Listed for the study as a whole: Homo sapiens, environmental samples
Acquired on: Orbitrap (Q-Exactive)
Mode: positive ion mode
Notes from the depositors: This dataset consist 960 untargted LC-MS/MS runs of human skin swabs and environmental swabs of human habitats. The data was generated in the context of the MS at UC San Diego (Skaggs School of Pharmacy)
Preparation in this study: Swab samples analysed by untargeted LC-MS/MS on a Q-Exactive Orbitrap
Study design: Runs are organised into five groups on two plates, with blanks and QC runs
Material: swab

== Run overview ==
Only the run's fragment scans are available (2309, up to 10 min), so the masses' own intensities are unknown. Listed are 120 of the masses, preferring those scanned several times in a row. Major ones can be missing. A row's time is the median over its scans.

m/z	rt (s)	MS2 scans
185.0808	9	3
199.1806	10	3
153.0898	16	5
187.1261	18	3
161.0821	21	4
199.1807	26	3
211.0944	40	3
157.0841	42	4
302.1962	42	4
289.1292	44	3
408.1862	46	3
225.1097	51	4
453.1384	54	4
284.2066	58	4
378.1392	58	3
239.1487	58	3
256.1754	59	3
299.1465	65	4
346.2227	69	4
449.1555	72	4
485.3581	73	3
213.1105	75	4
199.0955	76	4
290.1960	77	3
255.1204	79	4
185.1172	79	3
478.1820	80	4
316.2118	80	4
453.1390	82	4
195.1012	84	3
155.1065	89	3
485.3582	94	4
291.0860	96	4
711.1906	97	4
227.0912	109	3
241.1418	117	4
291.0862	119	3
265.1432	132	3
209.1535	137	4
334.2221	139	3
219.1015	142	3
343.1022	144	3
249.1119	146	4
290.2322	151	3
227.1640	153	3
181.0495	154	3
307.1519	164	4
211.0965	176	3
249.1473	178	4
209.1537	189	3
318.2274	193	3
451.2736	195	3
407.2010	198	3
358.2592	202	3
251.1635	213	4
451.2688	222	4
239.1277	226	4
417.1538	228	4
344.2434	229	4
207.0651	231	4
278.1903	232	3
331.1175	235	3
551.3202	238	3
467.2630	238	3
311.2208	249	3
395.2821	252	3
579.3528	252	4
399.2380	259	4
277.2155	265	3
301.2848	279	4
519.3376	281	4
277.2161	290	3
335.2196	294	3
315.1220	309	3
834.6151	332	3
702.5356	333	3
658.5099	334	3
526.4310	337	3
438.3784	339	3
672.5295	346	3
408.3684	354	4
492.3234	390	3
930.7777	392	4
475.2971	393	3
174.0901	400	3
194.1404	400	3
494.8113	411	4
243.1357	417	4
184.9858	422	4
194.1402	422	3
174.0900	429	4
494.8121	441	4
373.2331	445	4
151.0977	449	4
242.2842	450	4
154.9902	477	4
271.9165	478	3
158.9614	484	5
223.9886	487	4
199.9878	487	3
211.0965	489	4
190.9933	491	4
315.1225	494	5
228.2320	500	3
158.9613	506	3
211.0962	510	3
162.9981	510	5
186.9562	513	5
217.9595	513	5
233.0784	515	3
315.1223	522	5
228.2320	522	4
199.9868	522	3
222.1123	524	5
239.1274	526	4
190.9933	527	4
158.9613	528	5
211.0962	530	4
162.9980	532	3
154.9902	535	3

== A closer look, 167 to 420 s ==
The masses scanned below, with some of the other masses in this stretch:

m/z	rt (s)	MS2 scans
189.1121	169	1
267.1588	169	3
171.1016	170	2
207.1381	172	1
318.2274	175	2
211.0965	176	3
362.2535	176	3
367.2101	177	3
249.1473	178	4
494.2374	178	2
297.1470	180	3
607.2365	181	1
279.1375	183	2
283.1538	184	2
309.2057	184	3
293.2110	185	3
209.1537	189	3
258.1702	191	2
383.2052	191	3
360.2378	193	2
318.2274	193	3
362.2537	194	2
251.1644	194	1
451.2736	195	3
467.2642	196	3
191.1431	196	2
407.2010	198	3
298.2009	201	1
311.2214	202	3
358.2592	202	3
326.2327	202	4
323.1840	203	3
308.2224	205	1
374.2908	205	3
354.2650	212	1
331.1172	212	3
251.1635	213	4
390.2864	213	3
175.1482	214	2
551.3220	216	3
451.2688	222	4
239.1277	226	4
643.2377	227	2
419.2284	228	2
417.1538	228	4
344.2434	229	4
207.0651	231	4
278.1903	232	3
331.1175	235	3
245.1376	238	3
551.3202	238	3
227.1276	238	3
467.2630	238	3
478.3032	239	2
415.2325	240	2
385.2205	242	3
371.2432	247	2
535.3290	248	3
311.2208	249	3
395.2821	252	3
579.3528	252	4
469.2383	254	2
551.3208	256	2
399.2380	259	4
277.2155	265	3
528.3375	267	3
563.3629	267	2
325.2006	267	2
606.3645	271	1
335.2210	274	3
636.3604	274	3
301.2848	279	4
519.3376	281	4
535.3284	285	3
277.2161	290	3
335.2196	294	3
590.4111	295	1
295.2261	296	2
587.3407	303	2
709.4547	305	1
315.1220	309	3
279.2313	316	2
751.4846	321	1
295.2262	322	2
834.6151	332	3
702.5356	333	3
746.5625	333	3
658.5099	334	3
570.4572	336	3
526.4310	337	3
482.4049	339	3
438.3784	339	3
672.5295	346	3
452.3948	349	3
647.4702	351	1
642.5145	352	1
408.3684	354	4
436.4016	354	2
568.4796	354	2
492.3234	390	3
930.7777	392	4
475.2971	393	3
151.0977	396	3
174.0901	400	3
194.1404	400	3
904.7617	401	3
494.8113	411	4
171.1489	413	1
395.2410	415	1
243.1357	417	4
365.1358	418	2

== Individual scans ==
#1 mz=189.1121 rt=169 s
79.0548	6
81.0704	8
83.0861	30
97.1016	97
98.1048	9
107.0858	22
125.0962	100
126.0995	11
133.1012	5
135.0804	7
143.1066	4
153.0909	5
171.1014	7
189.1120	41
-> [M+H]+ of Azelaic acid (C9H16O4); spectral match. O=C(O)CCCCCCCC(=O)O In shorthand, FA 9:1;O2.
Annotated peaks:
  79.0548 C6H7+
  81.0704 C6H9+
  83.0861 C6H11+
  97.1016 C7H13+ (C2H4O4 lost)
  107.0858 C8H11+
  143.1066 C8H15O2+ (CH2O2 lost)
  153.0909 C9H13O2+ (2 H2O lost)
  171.1014 C9H15O3+ (H2O lost)
  189.1120 C9H17O4+ precursor

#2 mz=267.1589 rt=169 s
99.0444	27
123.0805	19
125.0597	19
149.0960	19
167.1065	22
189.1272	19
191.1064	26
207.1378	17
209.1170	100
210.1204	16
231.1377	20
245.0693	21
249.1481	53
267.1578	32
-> Ion formula C15H23O4+; adduct and structure open. Confidence 1.00.
Annotated peaks:
  99.0444 C5H7O2+
  125.0597 C7H9O2+
  149.0960 C10H13O+
  167.1065 C10H15O2+
  189.1272 C13H17O+ (C2H6O3 lost)
  191.1064 C12H15O2+ (C3H8O2 lost)
  207.1378 C13H19O2+ (C2H4O2 lost)
  209.1170 C12H17O3+ (C3H6O lost)
  231.1377 C15H19O2+ (2 H2O lost)
  249.1481 C15H21O3+ (H2O lost)
  267.1578 C15H23O4+ precursor

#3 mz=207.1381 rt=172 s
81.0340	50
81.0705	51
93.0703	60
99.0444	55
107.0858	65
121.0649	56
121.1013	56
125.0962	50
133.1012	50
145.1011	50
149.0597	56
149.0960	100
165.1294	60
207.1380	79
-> Ion formula C13H19O2+; adduct and structure open. Confidence 1.00.
Annotated peaks:
  81.0340 C5H5O+
  81.0705 C6H9+
  93.0703 C7H9+
  99.0444 C5H7O2+
  107.0858 C8H11+
  121.0649 C8H9O+ (C5H10O lost)
  133.1012 C10H13+ (C3H6O2 lost)
  145.1011 C11H13+ (C2H6O2 lost)
  149.0597 C9H9O2+ (C4H10 lost)
  149.0960 C10H13O+ (C3H6O lost)
  207.1380 C13H19O2+ precursor

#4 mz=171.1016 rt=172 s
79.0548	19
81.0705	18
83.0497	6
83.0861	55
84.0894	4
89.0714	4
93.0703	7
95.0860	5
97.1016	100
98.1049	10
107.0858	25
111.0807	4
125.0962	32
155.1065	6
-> Elutes with scan 1, and the two masses fit one molecule, C9H16O4, as [M+H]+ there and [M+H-H2O]+ here. The ion is then C9H15O3+.
Annotated peaks:
  79.0548 C6H7+ (C3H8O3 lost)
  81.0705 C6H9+ (C3H6O3 lost)
  83.0497 C5H7O+ (C4H8O2 lost)
  83.0861 C6H11+ (C3H4O3 lost)
  93.0703 C7H9+ (C2H6O3 lost)
  95.0860 C7H11+ (C2H4O3 lost)
  97.1016 C7H13+ (C2H2O3 lost)
  107.0858 C8H11+ (CH2O2 + H2O lost)

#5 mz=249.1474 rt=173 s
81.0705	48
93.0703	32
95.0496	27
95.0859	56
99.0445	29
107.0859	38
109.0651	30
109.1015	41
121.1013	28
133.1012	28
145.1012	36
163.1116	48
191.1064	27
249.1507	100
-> Level 3: C15H20O3 | [M+H]+ | Eremofortin B or isomer | C=C(C)C1CC2(C)C(=CC1=O)C1OC1C(O)C2C Ambiguous: CC(C)=C1CC2(C)C(=CC1=O)C1OC1C(O)C2C fits too.
Annotated peaks:
  81.0705 C6H9+
  93.0703 C7H9+
  95.0496 C6H7O+
  95.0859 C7H11+
  107.0859 C8H11+
  109.0651 C7H9O+
  133.1012 C10H13+
  145.1012 C11H13+
  163.1116 C11H15O+ (C4H6O2 lost)
  191.1064 C12H15O2+ (C3H6O lost)
  249.1507 C15H21O3+ precursor

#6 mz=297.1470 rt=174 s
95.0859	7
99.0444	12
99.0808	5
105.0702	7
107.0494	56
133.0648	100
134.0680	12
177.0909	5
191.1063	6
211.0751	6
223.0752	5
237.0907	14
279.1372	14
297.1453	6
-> Ion formula C19H21O3+; adduct and structure open. Confidence 1.00.
Annotated peaks:
  95.0859 C7H11+
  99.0444 C5H7O2+
  99.0808 C6H11O+
  105.0702 C8H9+
  107.0494 C7H7O+
  133.0648 C9H9O+
  177.0909 C11H13O2+
  191.1063 C12H15O2+
  211.0751 C14H11O2+ (C5H10O lost)
  223.0752 C15H11O2+ (C4H10O lost)
  237.0907 C16H13O2+ (C3H8O lost)
  279.1372 C19H19O2+ (H2O lost)
  297.1453 C19H21O3+ precursor

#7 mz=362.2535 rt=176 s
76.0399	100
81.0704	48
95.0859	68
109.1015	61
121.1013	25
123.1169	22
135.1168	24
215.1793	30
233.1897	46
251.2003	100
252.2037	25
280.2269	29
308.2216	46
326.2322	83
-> Likely formula C18H35NO6 ([M+H]+, ion C18H36NO6+). Confidence 0.99. Likely class: Carboxylic acids and derivatives.
Annotated peaks:
  76.0399 C2H6NO2+
  81.0704 C6H9+
  95.0859 C7H11+
  109.1015 C8H13+
  123.1169 C9H15+
  135.1168 C10H15+
  215.1793 C16H23+
  233.1897 C16H25O+
  251.2003 C16H27O2+
  280.2269 C17H30NO2+
  308.2216 C18H30NO3+ (3 H2O lost)
  326.2322 C18H32NO4+ (2 H2O lost)
Possible structures for C18H35NO6 [M+H]+ (probability):
  O=C(O)CNC(=O)CCCCCCCC(O)C(O)CCCCCCO (in silico) 0.16
  other 0.84

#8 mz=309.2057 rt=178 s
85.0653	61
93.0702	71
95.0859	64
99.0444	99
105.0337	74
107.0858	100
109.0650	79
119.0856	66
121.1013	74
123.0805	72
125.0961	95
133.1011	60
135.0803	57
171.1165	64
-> Ion formula C18H29O4+; adduct and structure open. Confidence 1.00.
Annotated peaks:
  85.0653 C5H9O+
  93.0702 C7H9+
  95.0859 C7H11+
  99.0444 C5H7O2+
  105.0337 C7H5O+
  107.0858 C8H11+
  109.0650 C7H9O+
  119.0856 C9H11+
  133.1011 C10H13+

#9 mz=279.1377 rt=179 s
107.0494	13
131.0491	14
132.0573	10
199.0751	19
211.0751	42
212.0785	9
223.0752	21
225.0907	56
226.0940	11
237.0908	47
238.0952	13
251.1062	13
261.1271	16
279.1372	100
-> Ion formula C19H19O2+; adduct and structure open. Confidence 1.00.
Annotated peaks:
  107.0494 C7H7O+
  131.0491 C9H7O+
  132.0573 C9H8O+•
  199.0751 C13H11O2+ (C6H8 lost)
  211.0751 C14H11O2+ (C5H8 lost)
  223.0752 C15H11O2+ (C4H8 lost)
  225.0907 C15H13O2+ (C4H6 lost)
  237.0908 C16H13O2+ (C3H6 lost)
  251.1062 C17H15O2+ (C2H4 lost)
  261.1271 C19H17O+ (H2O lost)
  279.1372 C19H19O2+ precursor

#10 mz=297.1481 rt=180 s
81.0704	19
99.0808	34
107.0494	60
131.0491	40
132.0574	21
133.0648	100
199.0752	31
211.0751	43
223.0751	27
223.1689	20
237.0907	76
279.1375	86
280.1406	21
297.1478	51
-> Ion formula C19H21O3+; adduct and structure open. Confidence 0.98.
Annotated peaks:
  81.0704 C6H9+
  99.0808 C6H11O+
  107.0494 C7H7O+
  131.0491 C9H7O+
  132.0574 C9H8O+•
  133.0648 C9H9O+
  199.0752 C13H11O2+ (C6H10O lost)
  211.0751 C14H11O2+ (C5H10O lost)
  223.0751 C15H11O2+ (C4H10O lost)
  237.0907 C16H13O2+ (C3H8O lost)
  279.1375 C19H19O2+ (H2O lost)
  297.1478 C19H21O3+ precursor

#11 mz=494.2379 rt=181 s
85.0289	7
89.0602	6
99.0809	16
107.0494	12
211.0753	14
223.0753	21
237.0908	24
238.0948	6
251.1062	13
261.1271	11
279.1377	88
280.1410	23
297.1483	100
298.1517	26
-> Likely formula C25H32O9 ([M+NH4]+, ion C25H36NO9+). Confidence 1.00.
Annotated peaks:
  85.0289 C4H5O2+
  89.0602 C4H9O2+
  99.0809 C6H11O+
  107.0494 C7H7O+
  211.0753 C14H11O2+
  223.0753 C15H11O2+
  237.0908 C16H13O2+
  251.1062 C17H15O2+
  261.1271 C19H17O+
  297.1483 C19H21O3+

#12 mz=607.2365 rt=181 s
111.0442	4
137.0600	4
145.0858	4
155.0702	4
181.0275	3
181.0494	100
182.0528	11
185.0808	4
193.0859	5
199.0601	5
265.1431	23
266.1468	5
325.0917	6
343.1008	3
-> Likely formula C30H38O13 ([M+H]+, ion C30H39O13+). Confidence 0.89.
Annotated peaks:
  155.0702 C8H11O3+
  181.0494 C9H9O4+
  193.0859 C11H13O3+
  199.0601 C9H11O5+
  265.1431 C15H21O4+
  325.0917 C15H17O8+

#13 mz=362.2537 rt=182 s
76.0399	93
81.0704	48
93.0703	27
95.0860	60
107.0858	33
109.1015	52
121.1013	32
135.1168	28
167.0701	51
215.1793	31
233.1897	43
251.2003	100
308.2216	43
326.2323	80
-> Likely formula C18H35NO6 ([M+H]+, ion C18H36NO6+). Confidence 0.97.
Annotated peaks:
  76.0399 C2H6NO2+
  81.0704 C6H9+
  93.0703 C7H9+
  95.0860 C7H11+
  107.0858 C8H11+
  109.1015 C8H13+
  135.1168 C10H15+
  167.0701 C9H11O3+
  215.1793 C16H23+
  233.1897 C16H25O+
  251.2003 C16H27O2+
  308.2216 C18H30NO3+ (3 H2O lost)
  326.2323 C18H32NO4+ (2 H2O lost)
Possible structures for C18H35NO6 [M+H]+ (probability):
  O=C(O)CNC(=O)CCCCCCCC(O)C(O)CCCCCCO (in silico) 0.16
  other 0.84

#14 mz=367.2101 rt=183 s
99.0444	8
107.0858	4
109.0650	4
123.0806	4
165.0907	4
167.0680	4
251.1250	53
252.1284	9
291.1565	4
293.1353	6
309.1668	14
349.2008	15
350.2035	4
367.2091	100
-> Ion formula C18H32NaO6+; adduct and structure open. Another ion of the same compound would help confirm this. Confidence 0.95.
Annotated peaks:
  99.0444 C5H7O2+
  107.0858 C8H11+
  109.0650 C7H9O+
  165.0907 C10H13O2+
  167.0680 C7H12NaO3+
  251.1250 C12H20NaO4+
  291.1565 C15H24NaO4+ (C3H8O2 lost)
  293.1353 C14H22NaO5+ (C4H10O lost)
  309.1668 C15H26NaO5+ (C3H6O lost)
  367.2091 C18H32NaO6+ precursor

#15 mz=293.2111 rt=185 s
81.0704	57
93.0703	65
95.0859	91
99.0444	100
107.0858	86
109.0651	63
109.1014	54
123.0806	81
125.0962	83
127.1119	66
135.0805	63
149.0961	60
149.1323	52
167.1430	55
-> Ion formula C18H29O3+; adduct and structure open. Confidence 1.00.
Annotated peaks:
  81.0704 C6H9+
  93.0703 C7H9+
  95.0859 C7H11+
  99.0444 C5H7O2+
  107.0858 C8H11+
  109.0651 C7H9O+
  109.1014 C8H13+
  127.1119 C8H15O+
  149.0961 C10H13O+
  149.1323 C11H17+
  167.1430 C11H19O+

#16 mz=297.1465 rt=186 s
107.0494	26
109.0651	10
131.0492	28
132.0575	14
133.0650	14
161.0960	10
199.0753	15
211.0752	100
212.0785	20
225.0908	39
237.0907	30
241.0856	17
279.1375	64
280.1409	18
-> Likely formula C19H20O3 ([M+H]+, ion C19H21O3+). Confidence 0.98.
Annotated peaks:
  107.0494 C7H7O+
  109.0651 C7H9O+
  131.0492 C9H7O+
  132.0575 C9H8O+•
  133.0650 C9H9O+
  161.0960 C11H13O+
  199.0753 C13H11O2+ (C6H10O lost)
  211.0752 C14H11O2+ (C5H10O lost)
  225.0908 C15H13O2+ (C4H8O lost)
  237.0907 C16H13O2+ (C3H8O lost)
  241.0856 C15H13O3+ (C4H8 lost)
  279.1375 C19H19O2+ (H2O lost)
Possible structures for C19H20O3 [M+H]+ (probability):
  Acerogenin L, O=C1CCCCc2ccc(cc2)Oc2cc(ccc2O)CC1 0.06
  Oc1ccc2cc1Oc1ccc(cc1)CCC(O)CCC=C2 (in silico) 0.04
  other 0.90

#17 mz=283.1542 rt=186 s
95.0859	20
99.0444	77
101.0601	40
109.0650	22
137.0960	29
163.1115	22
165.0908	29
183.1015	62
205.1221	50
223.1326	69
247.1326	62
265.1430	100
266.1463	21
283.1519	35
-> Ion formula C15H23O5+; adduct and structure open. Confidence 1.00.
Annotated peaks:
  95.0859 C7H11+
  99.0444 C5H7O2+
  101.0601 C5H9O2+
  109.0650 C7H9O+
  137.0960 C9H13O+
  163.1115 C11H15O+
  165.0908 C10H13O2+
  183.1015 C10H15O3+
  205.1221 C13H17O2+ (C2H6O3 lost)
  223.1326 C13H19O3+ (C2H4O2 lost)
  247.1326 C15H19O3+ (2 H2O lost)
  265.1430 C15H21O4+ (H2O lost)
  283.1519 C15H23O5+ precursor

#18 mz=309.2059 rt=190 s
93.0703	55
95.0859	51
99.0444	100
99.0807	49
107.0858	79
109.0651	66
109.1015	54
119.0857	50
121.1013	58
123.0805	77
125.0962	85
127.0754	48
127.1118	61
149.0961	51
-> Ion formula C18H29O4+; adduct and structure open. Confidence 1.00.
Annotated peaks:
  93.0703 C7H9+
  95.0859 C7H11+
  99.0444 C5H7O2+
  99.0807 C6H11O+
  107.0858 C8H11+
  109.0651 C7H9O+
  109.1015 C8H13+
  119.0857 C9H11+
  127.0754 C7H11O2+
  127.1118 C8H15O+
  149.0961 C10H13O+

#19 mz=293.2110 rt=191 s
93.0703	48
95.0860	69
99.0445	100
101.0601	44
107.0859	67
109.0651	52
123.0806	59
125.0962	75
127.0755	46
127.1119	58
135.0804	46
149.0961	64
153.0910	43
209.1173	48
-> Ion formula C18H29O3+; adduct and structure open. Confidence 1.00.
Annotated peaks:
  93.0703 C7H9+
  95.0860 C7H11+
  99.0445 C5H7O2+
  101.0601 C5H9O2+
  107.0859 C8H11+
  109.0651 C7H9O+
  127.0755 C7H11O2+
  127.1119 C8H15O+
  149.0961 C10H13O+
  153.0910 C9H13O2+
  209.1173 C12H17O3+ (C6H12 lost)

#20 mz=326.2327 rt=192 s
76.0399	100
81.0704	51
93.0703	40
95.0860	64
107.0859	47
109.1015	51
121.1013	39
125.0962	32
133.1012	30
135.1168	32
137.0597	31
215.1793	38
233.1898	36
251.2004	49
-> Ion formula C18H32NO4+; adduct and structure open. Confidence 0.99. Likely class: Carboxylic acids and derivatives.
Annotated peaks:
  76.0399 C2H6NO2+
  81.0704 C6H9+
  93.0703 C7H9+
  95.0860 C7H11+
  107.0859 C8H11+
  109.1015 C8H13+
  133.1012 C10H13+
  135.1168 C10H15+
  137.0597 C8H9O2+
  215.1793 C16H23+
  233.1898 C16H25O+ (C2H7NO3 lost)
  251.2004 C16H27O2+ (C2H5NO2 lost)

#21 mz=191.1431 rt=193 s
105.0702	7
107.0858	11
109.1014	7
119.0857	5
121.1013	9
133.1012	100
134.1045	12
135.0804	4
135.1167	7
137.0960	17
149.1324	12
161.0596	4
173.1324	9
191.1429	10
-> Ion formula C13H19O+; adduct and structure open. Confidence 1.00.
Annotated peaks:
  105.0702 C8H9+ (C5H10O lost)
  107.0858 C8H11+ (C5H8O lost)
  109.1014 C8H13+ (C5H6O lost)
  119.0857 C9H11+ (C4H8O lost)
  133.1012 C10H13+ (C3H6O lost)
  135.1167 C10H15+ (C3H4O lost)
  137.0960 C9H13O+ (C4H6 lost)
  149.1324 C11H17+ (C2H2O lost)
  173.1324 C13H17+ (H2O lost)
  191.1429 C13H19O+ precursor

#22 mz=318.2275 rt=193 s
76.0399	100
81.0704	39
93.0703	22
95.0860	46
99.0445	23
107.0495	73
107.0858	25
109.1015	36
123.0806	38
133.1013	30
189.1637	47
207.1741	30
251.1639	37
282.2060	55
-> Likely formula C16H31NO5 ([M+H]+, ion C16H32NO5+). Confidence 0.93.
Annotated peaks:
  76.0399 C2H6NO2+
  81.0704 C6H9+
  93.0703 C7H9+
  95.0860 C7H11+
  99.0445 C5H7O2+
  107.0495 C7H7O+
  107.0858 C8H11+
  109.1015 C8H13+
  133.1013 C10H13+
  189.1637 C14H21+
  207.1741 C14H23O+
  251.1639 C15H23O3+
  282.2060 C16H28NO3+ (2 H2O lost)

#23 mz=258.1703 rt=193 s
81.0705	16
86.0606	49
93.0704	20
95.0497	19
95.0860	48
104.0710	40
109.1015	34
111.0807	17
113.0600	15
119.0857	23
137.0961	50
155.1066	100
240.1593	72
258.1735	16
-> Likely formula C13H23NO4 ([M+H]+, ion C13H24NO4+). Confidence 0.86.
Annotated peaks:
  81.0705 C6H9+
  86.0606 C4H8NO+
  93.0704 C7H9+
  95.0497 C6H7O+
  95.0860 C7H11+
  104.0710 C4H10NO2+
  109.1015 C8H13+
  111.0807 C7H11O+
  113.0600 C6H9O2+
  119.0857 C9H11+
  137.0961 C9H13O+
  155.1066 C9H15O2+
  240.1593 C13H22NO3+ (H2O lost)

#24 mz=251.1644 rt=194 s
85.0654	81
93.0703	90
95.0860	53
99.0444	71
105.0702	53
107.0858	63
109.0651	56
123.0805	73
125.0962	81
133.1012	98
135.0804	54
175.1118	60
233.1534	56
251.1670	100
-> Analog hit: 5-hydroxyculmorin | CC1(C)C(O)CCC2(C)C3C(O)CC2(C)C(O)C31 | [M+H-2H2O]+ | delta +31.9898 | +O2. Ion formula C15H23O3+. The formula is firmer than the structure.
Annotated peaks:
  85.0654 C5H9O+
  93.0703 C7H9+
  95.0860 C7H11+
  99.0444 C5H7O2+
  105.0702 C8H9+
  107.0858 C8H11+
  109.0651 C7H9O+
  133.1012 C10H13+
  233.1534 C15H21O2+ (H2O lost)
  251.1670 C15H23O3+ precursor

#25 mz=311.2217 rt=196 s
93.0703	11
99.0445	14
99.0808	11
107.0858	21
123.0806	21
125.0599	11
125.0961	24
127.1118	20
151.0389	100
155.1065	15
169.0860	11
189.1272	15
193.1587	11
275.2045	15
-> Ion formula C18H31O4+; adduct and structure open. Confidence 0.99.
Annotated peaks:
  93.0703 C7H9+
  99.0445 C5H7O2+
  99.0808 C6H11O+
  107.0858 C8H11+
  125.0599 C7H9O2+
  127.1118 C8H15O+
  151.0389 C8H7O3+
  155.1065 C9H15O2+
  169.0860 C9H13O3+
  193.1587 C13H21O+

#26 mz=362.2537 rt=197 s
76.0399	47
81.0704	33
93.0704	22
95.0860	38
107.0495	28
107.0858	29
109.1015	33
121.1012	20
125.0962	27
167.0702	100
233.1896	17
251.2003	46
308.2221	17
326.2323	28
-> Likely formula C18H35NO6 ([M+H]+, ion C18H36NO6+). Confidence 0.93.
Annotated peaks:
  76.0399 C2H6NO2+
  81.0704 C6H9+
  93.0704 C7H9+
  95.0860 C7H11+
  107.0495 C7H7O+
  107.0858 C8H11+
  109.1015 C8H13+
  167.0702 C9H11O3+
  233.1896 C16H25O+
  251.2003 C16H27O2+
  308.2221 C18H30NO3+ (3 H2O lost)
  326.2323 C18H32NO4+ (2 H2O lost)
Possible structures for C18H35NO6 [M+H]+ (probability):
  O=C(O)CNC(=O)CCCCCCCC(O)C(O)CCCCCCO (in silico) 0.16
  other 0.84

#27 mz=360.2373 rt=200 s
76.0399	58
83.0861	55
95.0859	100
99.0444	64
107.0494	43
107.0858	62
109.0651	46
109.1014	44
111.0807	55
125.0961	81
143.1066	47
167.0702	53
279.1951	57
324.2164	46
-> Likely formula C18H33NO6 ([M+H]+, ion C18H34NO6+). Confidence 0.76.
Annotated peaks:
  76.0399 C2H6NO2+
  83.0861 C6H11+
  95.0859 C7H11+
  99.0444 C5H7O2+
  107.0494 C7H7O+
  107.0858 C8H11+
  109.0651 C7H9O+
  109.1014 C8H13+
  111.0807 C7H11O+
  143.1066 C8H15O2+
  167.0702 C9H11O3+
  279.1951 C17H27O3+
  324.2164 C18H30NO4+ (2 H2O lost)

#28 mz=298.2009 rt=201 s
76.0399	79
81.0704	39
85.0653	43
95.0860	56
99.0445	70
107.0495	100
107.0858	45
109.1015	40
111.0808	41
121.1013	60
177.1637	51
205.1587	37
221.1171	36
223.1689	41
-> Tentatively the lipid FA 14:2;O amide of glycine (C16H27NO4, [M+H]+). Confidence 0.71.
Annotated peaks:
  76.0399 C2H6NO2+
  81.0704 C6H9+
  85.0653 C5H9O+
  95.0860 C7H11+
  99.0445 C5H7O2+
  107.0495 C7H7O+
  107.0858 C8H11+
  109.1015 C8H13+
  111.0808 C7H11O+
  177.1637 C13H21+
  205.1587 C14H21O+ (C2H7NO3 lost)
  221.1171 C13H17O3+
  223.1689 C14H23O2+ (C2H5NO2 lost)

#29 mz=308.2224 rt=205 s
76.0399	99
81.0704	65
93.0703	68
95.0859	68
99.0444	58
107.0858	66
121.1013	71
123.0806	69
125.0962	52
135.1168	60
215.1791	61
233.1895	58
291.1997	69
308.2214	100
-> Tentative composition C18H30NO3+. Confidence 0.65.
Annotated peaks:
  76.0399 C2H6NO2+
  81.0704 C6H9+
  93.0703 C7H9+
  95.0859 C7H11+
  99.0444 C5H7O2+
  107.0858 C8H11+
  135.1168 C10H15+
  215.1791 C16H23+ (C2H7NO3 lost)
  233.1895 C16H25O+ (C2H5NO2 lost)
  308.2214 C18H30NO3+ precursor

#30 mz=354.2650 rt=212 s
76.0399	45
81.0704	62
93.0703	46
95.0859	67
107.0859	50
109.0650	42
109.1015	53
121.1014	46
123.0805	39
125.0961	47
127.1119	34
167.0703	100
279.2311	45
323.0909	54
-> Tentative composition C20H36NO4+. Confidence 0.81.
Annotated peaks:
  76.0399 C2H6NO2+
  81.0704 C6H9+
  93.0703 C7H9+
  95.0859 C7H11+
  107.0859 C8H11+
  109.0650 C7H9O+
  109.1015 C8H13+
  127.1119 C8H15O+
  167.0703 C9H11O3+
  279.2311 C18H31O2+ (C2H5NO2 lost)

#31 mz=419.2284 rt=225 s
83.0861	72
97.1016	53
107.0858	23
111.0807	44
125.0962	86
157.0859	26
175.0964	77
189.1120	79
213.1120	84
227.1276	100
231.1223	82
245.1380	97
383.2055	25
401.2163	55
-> Tentative composition C20H35O9+.
Annotated peaks:
  83.0861 C6H11+
  97.1016 C7H13+
  107.0858 C8H11+
  111.0807 C7H11O+
  157.0859 C8H13O3+
  175.0964 C8H15O4+
  189.1120 C9H17O4+
  213.1120 C11H17O4+
  227.1276 C12H19O4+
  231.1223 C11H19O5+
  245.1380 C12H21O5+
  383.2055 C20H31O7+ (2 H2O lost)
  401.2163 C20H33O8+ (H2O lost)

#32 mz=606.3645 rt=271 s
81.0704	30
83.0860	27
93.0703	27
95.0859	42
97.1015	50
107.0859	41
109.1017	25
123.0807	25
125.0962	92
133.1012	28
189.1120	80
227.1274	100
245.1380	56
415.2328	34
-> Small ions: 133.1012 C10H13+, 109.1017 C8H13+, 107.0859 C8H11+, 97.1015 C7H13+, 95.0859 C7H11+, 93.0703 C7H9+, 83.0860 C6H11+, 81.0704 C6H9+. Ranked ion formulas (unconfirmed): C33H52NO9+, score 0.48. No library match.

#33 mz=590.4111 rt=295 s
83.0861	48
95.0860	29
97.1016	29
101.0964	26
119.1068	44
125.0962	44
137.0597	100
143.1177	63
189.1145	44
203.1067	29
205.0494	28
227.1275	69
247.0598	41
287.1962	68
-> Tentative composition C27H60NO12+. Another ion of the same compound would help confirm this. Confidence 0.56.
Annotated peaks:
  83.0861 C6H11+
  95.0860 C7H11+
  97.1016 C7H13+
  101.0964 C6H13O+
  119.1068 C6H15O2+
  137.0597 C8H9O2+
  189.1145 C12H15NO+•
  203.1067 C13H15O2+
  205.0494 C11H9O4+
  227.1275 C12H19O4+

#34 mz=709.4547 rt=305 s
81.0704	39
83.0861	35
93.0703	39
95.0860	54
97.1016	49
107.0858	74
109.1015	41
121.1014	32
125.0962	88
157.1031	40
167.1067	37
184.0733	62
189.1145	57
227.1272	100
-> Small ions: 109.1015 C8H13+, 107.0858 C8H11+, 97.1016 C7H13+, 95.0860 C7H11+, 93.0703 C7H9+, 83.0861 C6H11+, 81.0704 C6H9+. Ranked ion formulas (unconfirmed): C38H66N2O8P+, score 0.10; C39H65O11+, score 0.09. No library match. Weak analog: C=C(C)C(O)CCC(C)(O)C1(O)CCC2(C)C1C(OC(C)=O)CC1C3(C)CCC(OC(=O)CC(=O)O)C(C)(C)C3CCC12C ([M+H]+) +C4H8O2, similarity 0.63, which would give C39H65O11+.

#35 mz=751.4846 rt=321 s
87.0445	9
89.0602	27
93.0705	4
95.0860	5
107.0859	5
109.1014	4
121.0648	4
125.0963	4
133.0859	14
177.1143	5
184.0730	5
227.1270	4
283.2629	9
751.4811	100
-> Tentative composition C36H72NaO14+. Another ion of the same compound would help confirm this. Confidence 0.65.
Annotated peaks:
  87.0445 C4H7O2+
  89.0602 C4H9O2+
  93.0705 C7H9+
  95.0860 C7H11+
  107.0859 C8H11+
  109.1014 C8H13+
  121.0648 C8H9O+
  133.0859 C6H13O3+
  227.1270 C12H19O4+
  283.2629 C18H35O2+
  751.4811 C36H72NaO14+ precursor

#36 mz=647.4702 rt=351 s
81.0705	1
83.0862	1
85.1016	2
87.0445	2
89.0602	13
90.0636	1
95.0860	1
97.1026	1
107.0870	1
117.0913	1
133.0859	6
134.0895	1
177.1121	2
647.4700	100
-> Tentatively CCCCCCCCCCCCCCCOCCOCCOCCOCCOCCOCCOCCOCCOCCO or a related isomer (C33H68O10, [M+Na]+). Another ion of the same compound would help confirm this. Confidence 0.51.
Annotated peaks:
  81.0705 C6H9+
  83.0862 C6H11+
  85.1016 C6H13+
  87.0445 C4H7O2+
  89.0602 C4H9O2+
  95.0860 C7H11+
  117.0913 C6H13O2+
  133.0859 C6H13O3+
  177.1121 C8H17O4+
  647.4700 C33H68NaO10+ precursor

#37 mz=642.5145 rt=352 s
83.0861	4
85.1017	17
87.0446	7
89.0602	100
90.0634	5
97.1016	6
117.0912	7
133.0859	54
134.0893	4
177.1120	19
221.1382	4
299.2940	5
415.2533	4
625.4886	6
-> Comes out with scan 36, and the two masses fit one molecule, C33H68O10, as [M+Na]+ there and [M+NH4]+ here. Tentatively CCCCCCCCCCCCCCCOCCOCCOCCOCCOCCOCCOCCOCCOCCO or a related isomer (C33H68O10, [M+NH4]+). Confidence 0.52. Likely class: Organooxygen compounds.
Annotated peaks:
  85.1017 C6H13+
  87.0446 C4H7O2+
  89.0602 C4H9O2+
  97.1016 C7H13+
  117.0912 C6H13O2+
  133.0859 C6H13O3+
  177.1120 C8H17O4+
  299.2940 C19H39O2+
  625.4886 C33H69O10+ (NH3 lost)

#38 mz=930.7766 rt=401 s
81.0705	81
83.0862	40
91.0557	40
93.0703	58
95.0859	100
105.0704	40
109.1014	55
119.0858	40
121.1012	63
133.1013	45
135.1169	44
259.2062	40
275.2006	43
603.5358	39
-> Tentative composition C57H104NO8+. Confidence 0.88.
Annotated peaks:
  81.0705 C6H9+
  83.0862 C6H11+
  93.0703 C7H9+
  95.0859 C7H11+
  105.0704 C8H9+
  109.1014 C8H13+
  119.0858 C9H11+
  133.1013 C10H13+
  135.1169 C10H15+
  259.2062 C18H27O+
  275.2006 C18H27O2+
  603.5358 C39H71O4+

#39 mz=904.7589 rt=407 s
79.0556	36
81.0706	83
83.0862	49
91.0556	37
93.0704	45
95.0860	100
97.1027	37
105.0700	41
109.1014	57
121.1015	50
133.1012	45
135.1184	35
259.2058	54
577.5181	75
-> Small ions: 133.1012 C10H13+, 109.1014 C8H13+, 105.0700 C8H9+, 95.0860 C7H11+, 93.0704 C7H9+, 83.0862 C6H11+, 81.0706 C6H9+. No confident formula. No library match.

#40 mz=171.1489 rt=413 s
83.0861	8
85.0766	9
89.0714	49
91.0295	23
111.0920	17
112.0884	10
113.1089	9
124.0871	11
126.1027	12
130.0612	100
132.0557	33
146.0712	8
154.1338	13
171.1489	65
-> Tentative composition C9H19N2O+. This scan alone may not settle the call.

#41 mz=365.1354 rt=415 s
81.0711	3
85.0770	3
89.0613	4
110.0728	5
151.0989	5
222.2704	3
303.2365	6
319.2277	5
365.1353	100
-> Ion formula C20H22NaO5+; adduct and structure open. Another ion of the same compound would help confirm this.

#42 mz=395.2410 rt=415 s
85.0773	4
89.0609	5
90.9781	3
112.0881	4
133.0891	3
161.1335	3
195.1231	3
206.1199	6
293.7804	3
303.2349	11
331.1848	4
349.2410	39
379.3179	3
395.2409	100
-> Tentative composition C20H36NaO6+. This scan alone may not settle the call.

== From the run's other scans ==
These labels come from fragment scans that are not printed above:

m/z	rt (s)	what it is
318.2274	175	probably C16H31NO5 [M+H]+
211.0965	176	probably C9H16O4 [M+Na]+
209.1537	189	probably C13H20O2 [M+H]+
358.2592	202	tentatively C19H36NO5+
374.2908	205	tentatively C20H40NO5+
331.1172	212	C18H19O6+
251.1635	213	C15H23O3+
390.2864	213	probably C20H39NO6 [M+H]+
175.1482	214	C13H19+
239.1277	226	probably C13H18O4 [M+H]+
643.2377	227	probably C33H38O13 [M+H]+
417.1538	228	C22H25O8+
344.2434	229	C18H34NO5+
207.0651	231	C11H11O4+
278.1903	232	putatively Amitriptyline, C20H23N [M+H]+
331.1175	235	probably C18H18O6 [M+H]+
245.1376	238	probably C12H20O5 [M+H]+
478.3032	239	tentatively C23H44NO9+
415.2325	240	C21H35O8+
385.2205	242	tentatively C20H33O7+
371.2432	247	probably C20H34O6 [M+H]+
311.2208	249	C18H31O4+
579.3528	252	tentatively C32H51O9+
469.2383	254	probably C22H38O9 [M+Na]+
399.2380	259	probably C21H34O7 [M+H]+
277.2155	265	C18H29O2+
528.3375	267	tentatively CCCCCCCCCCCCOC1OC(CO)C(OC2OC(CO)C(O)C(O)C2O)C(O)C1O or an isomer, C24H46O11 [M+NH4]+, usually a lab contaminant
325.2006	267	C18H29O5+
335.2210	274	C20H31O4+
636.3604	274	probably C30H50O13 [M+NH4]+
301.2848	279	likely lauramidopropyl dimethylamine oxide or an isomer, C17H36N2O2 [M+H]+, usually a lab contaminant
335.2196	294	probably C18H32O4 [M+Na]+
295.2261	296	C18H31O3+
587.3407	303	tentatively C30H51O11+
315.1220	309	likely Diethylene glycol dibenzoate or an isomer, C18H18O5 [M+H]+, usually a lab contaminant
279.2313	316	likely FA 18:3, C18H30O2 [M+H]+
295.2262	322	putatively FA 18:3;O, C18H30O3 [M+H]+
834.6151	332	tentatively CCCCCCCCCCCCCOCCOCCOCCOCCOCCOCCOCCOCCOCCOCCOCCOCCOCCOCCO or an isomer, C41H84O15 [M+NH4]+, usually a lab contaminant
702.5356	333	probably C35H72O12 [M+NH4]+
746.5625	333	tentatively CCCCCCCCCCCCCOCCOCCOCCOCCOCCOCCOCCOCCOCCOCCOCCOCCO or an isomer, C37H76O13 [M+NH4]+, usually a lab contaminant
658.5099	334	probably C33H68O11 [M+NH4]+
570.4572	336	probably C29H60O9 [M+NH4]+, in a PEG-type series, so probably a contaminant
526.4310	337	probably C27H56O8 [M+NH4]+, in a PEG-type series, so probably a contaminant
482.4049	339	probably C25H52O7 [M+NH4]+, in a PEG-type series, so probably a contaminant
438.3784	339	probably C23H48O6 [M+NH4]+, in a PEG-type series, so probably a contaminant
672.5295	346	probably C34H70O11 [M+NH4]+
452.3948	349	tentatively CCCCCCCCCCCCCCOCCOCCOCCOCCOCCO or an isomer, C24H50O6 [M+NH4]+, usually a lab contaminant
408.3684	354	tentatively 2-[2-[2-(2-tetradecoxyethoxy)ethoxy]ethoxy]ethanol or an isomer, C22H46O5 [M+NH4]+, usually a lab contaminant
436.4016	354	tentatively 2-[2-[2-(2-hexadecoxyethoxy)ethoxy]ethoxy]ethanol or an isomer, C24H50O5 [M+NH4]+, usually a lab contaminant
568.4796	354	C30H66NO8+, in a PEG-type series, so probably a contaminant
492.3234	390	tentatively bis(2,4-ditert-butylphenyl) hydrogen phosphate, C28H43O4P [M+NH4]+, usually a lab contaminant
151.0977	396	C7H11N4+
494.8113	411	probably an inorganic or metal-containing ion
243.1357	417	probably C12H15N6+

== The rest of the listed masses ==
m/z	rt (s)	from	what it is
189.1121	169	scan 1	putatively Azelaic acid, C9H16O4 [M+H]+
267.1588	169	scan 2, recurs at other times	C15H23O4+ (perhaps background, or a peak's tail)
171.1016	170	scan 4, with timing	probably [M+H-H2O]+ of the molecule that gives 189.1121 (putatively Azelaic acid)
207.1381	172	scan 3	C13H19O2+
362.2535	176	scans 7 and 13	probably C18H35NO6 [M+H]+
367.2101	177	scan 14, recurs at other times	probably C18H32NaO6+ (perhaps background, or a peak's tail)
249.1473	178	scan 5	tentatively Eremofortin B or an isomer, C15H20O3 [M+H]+
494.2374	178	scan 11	probably C25H32O9 [M+NH4]+
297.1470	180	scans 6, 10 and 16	probably C19H20O3 [M+H]+
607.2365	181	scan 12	probably C30H38O13 [M+H]+
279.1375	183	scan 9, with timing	probably [M+H-H2O]+ of the molecule that gives 297.1470 (C19H20O3)
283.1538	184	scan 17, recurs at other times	C15H23O5+ (perhaps background, or a peak's tail)
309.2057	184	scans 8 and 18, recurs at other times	C18H29O4+ (perhaps background, or a peak's tail)
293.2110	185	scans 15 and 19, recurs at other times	C18H29O3+ (perhaps background, or a peak's tail)
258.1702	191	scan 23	probably C13H23NO4 [M+H]+
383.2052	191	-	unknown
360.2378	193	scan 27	probably C18H33NO6 [M+H]+
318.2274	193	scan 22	probably C16H31NO5 [M+H]+
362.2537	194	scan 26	probably C18H35NO6 [M+H]+
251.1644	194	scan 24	C15H23O3+
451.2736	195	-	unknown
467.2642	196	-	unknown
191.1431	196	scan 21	C13H19O+
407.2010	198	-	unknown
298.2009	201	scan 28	tentatively FA 14:2;O amide of glycine, C16H27NO4 [M+H]+
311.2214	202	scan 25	C18H31O4+
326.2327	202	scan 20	C18H32NO4+
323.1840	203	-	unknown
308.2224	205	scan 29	tentatively C18H30NO3+
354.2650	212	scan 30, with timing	probably [M+H-2H2O]+ of the molecule that gives 390.2864 (C20H39NO6)
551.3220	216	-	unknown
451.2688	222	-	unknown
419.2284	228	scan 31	tentatively C20H35O9+
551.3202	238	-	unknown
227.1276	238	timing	probably [M+H-H2O]+ of the molecule that gives 245.1376 (C12H20O5)
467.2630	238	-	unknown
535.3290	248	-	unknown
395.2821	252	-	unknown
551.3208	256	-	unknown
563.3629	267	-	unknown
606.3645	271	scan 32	unknown
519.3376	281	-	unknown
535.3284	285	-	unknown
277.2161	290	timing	probably [M+H-2H2O]+ of the molecule that gives 335.2196 (C18H32O4)
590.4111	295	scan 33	tentatively C27H60NO12+
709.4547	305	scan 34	unknown
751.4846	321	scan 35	tentatively C36H72NaO14+
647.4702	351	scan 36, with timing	probably [M+Na]+ of the molecule that gives 642.5145 (tentatively CCCCCCCCCCCCCCCOCCOCCOCCOCCOCCOCCOCCOCCOCCO or an isomer), usually a lab contaminant
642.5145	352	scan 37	tentatively CCCCCCCCCCCCCCCOCCOCCOCCOCCOCCOCCOCCOCCOCCO or an isomer, C33H68O10 [M+NH4]+, usually a lab contaminant
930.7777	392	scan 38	tentatively C57H104NO8+
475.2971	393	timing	probably [M+H]+ of the molecule that gives 492.3234 (C28H43O4P), usually a lab contaminant
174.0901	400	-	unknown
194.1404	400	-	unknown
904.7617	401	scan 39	unknown
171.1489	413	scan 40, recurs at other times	tentatively C9H19N2O+ (perhaps background, or a peak's tail)
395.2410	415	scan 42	tentatively C20H36NaO6+
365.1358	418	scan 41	probably C20H22NaO5+

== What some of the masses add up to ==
- At 169 s, 2 masses probably come from one molecule, putatively Azelaic acid (C9H16O4): 189.1121 [M+H]+ and 171.1016 [M+H-H2O]+.
- At 180 s, 2 masses probably come from one molecule, C19H20O3: 297.1470 [M+H]+ and 279.1375 [M+H-H2O]+.
- At 213 s, 2 masses probably come from one molecule, C20H39NO6: 390.2864 [M+H]+ and 354.2650 [M+H-2H2O]+.
- At 238 s, 2 masses probably come from one molecule, C12H20O5: 245.1376 [M+H]+ and 227.1276 [M+H-H2O]+.
- At 294 s, 2 masses probably come from one molecule, C18H32O4: 335.2196 [M+Na]+ and 277.2161 [M+H-2H2O]+.
- At 352 s, 2 masses probably come from one molecule, tentatively CCCCCCCCCCCCCCCOCCOCCOCCOCCOCCOCCOCCOCCOCCO or an isomer (C33H68O10), usually a lab contaminant: 642.5145 [M+NH4]+ and 647.4702 [M+Na]+.
- At 390 s, 2 masses probably come from one molecule, tentatively bis(2,4-ditert-butylphenyl) hydrogen phosphate (C28H43O4P), usually a lab contaminant: 492.3234 [M+NH4]+ and 475.2971 [M+H]+.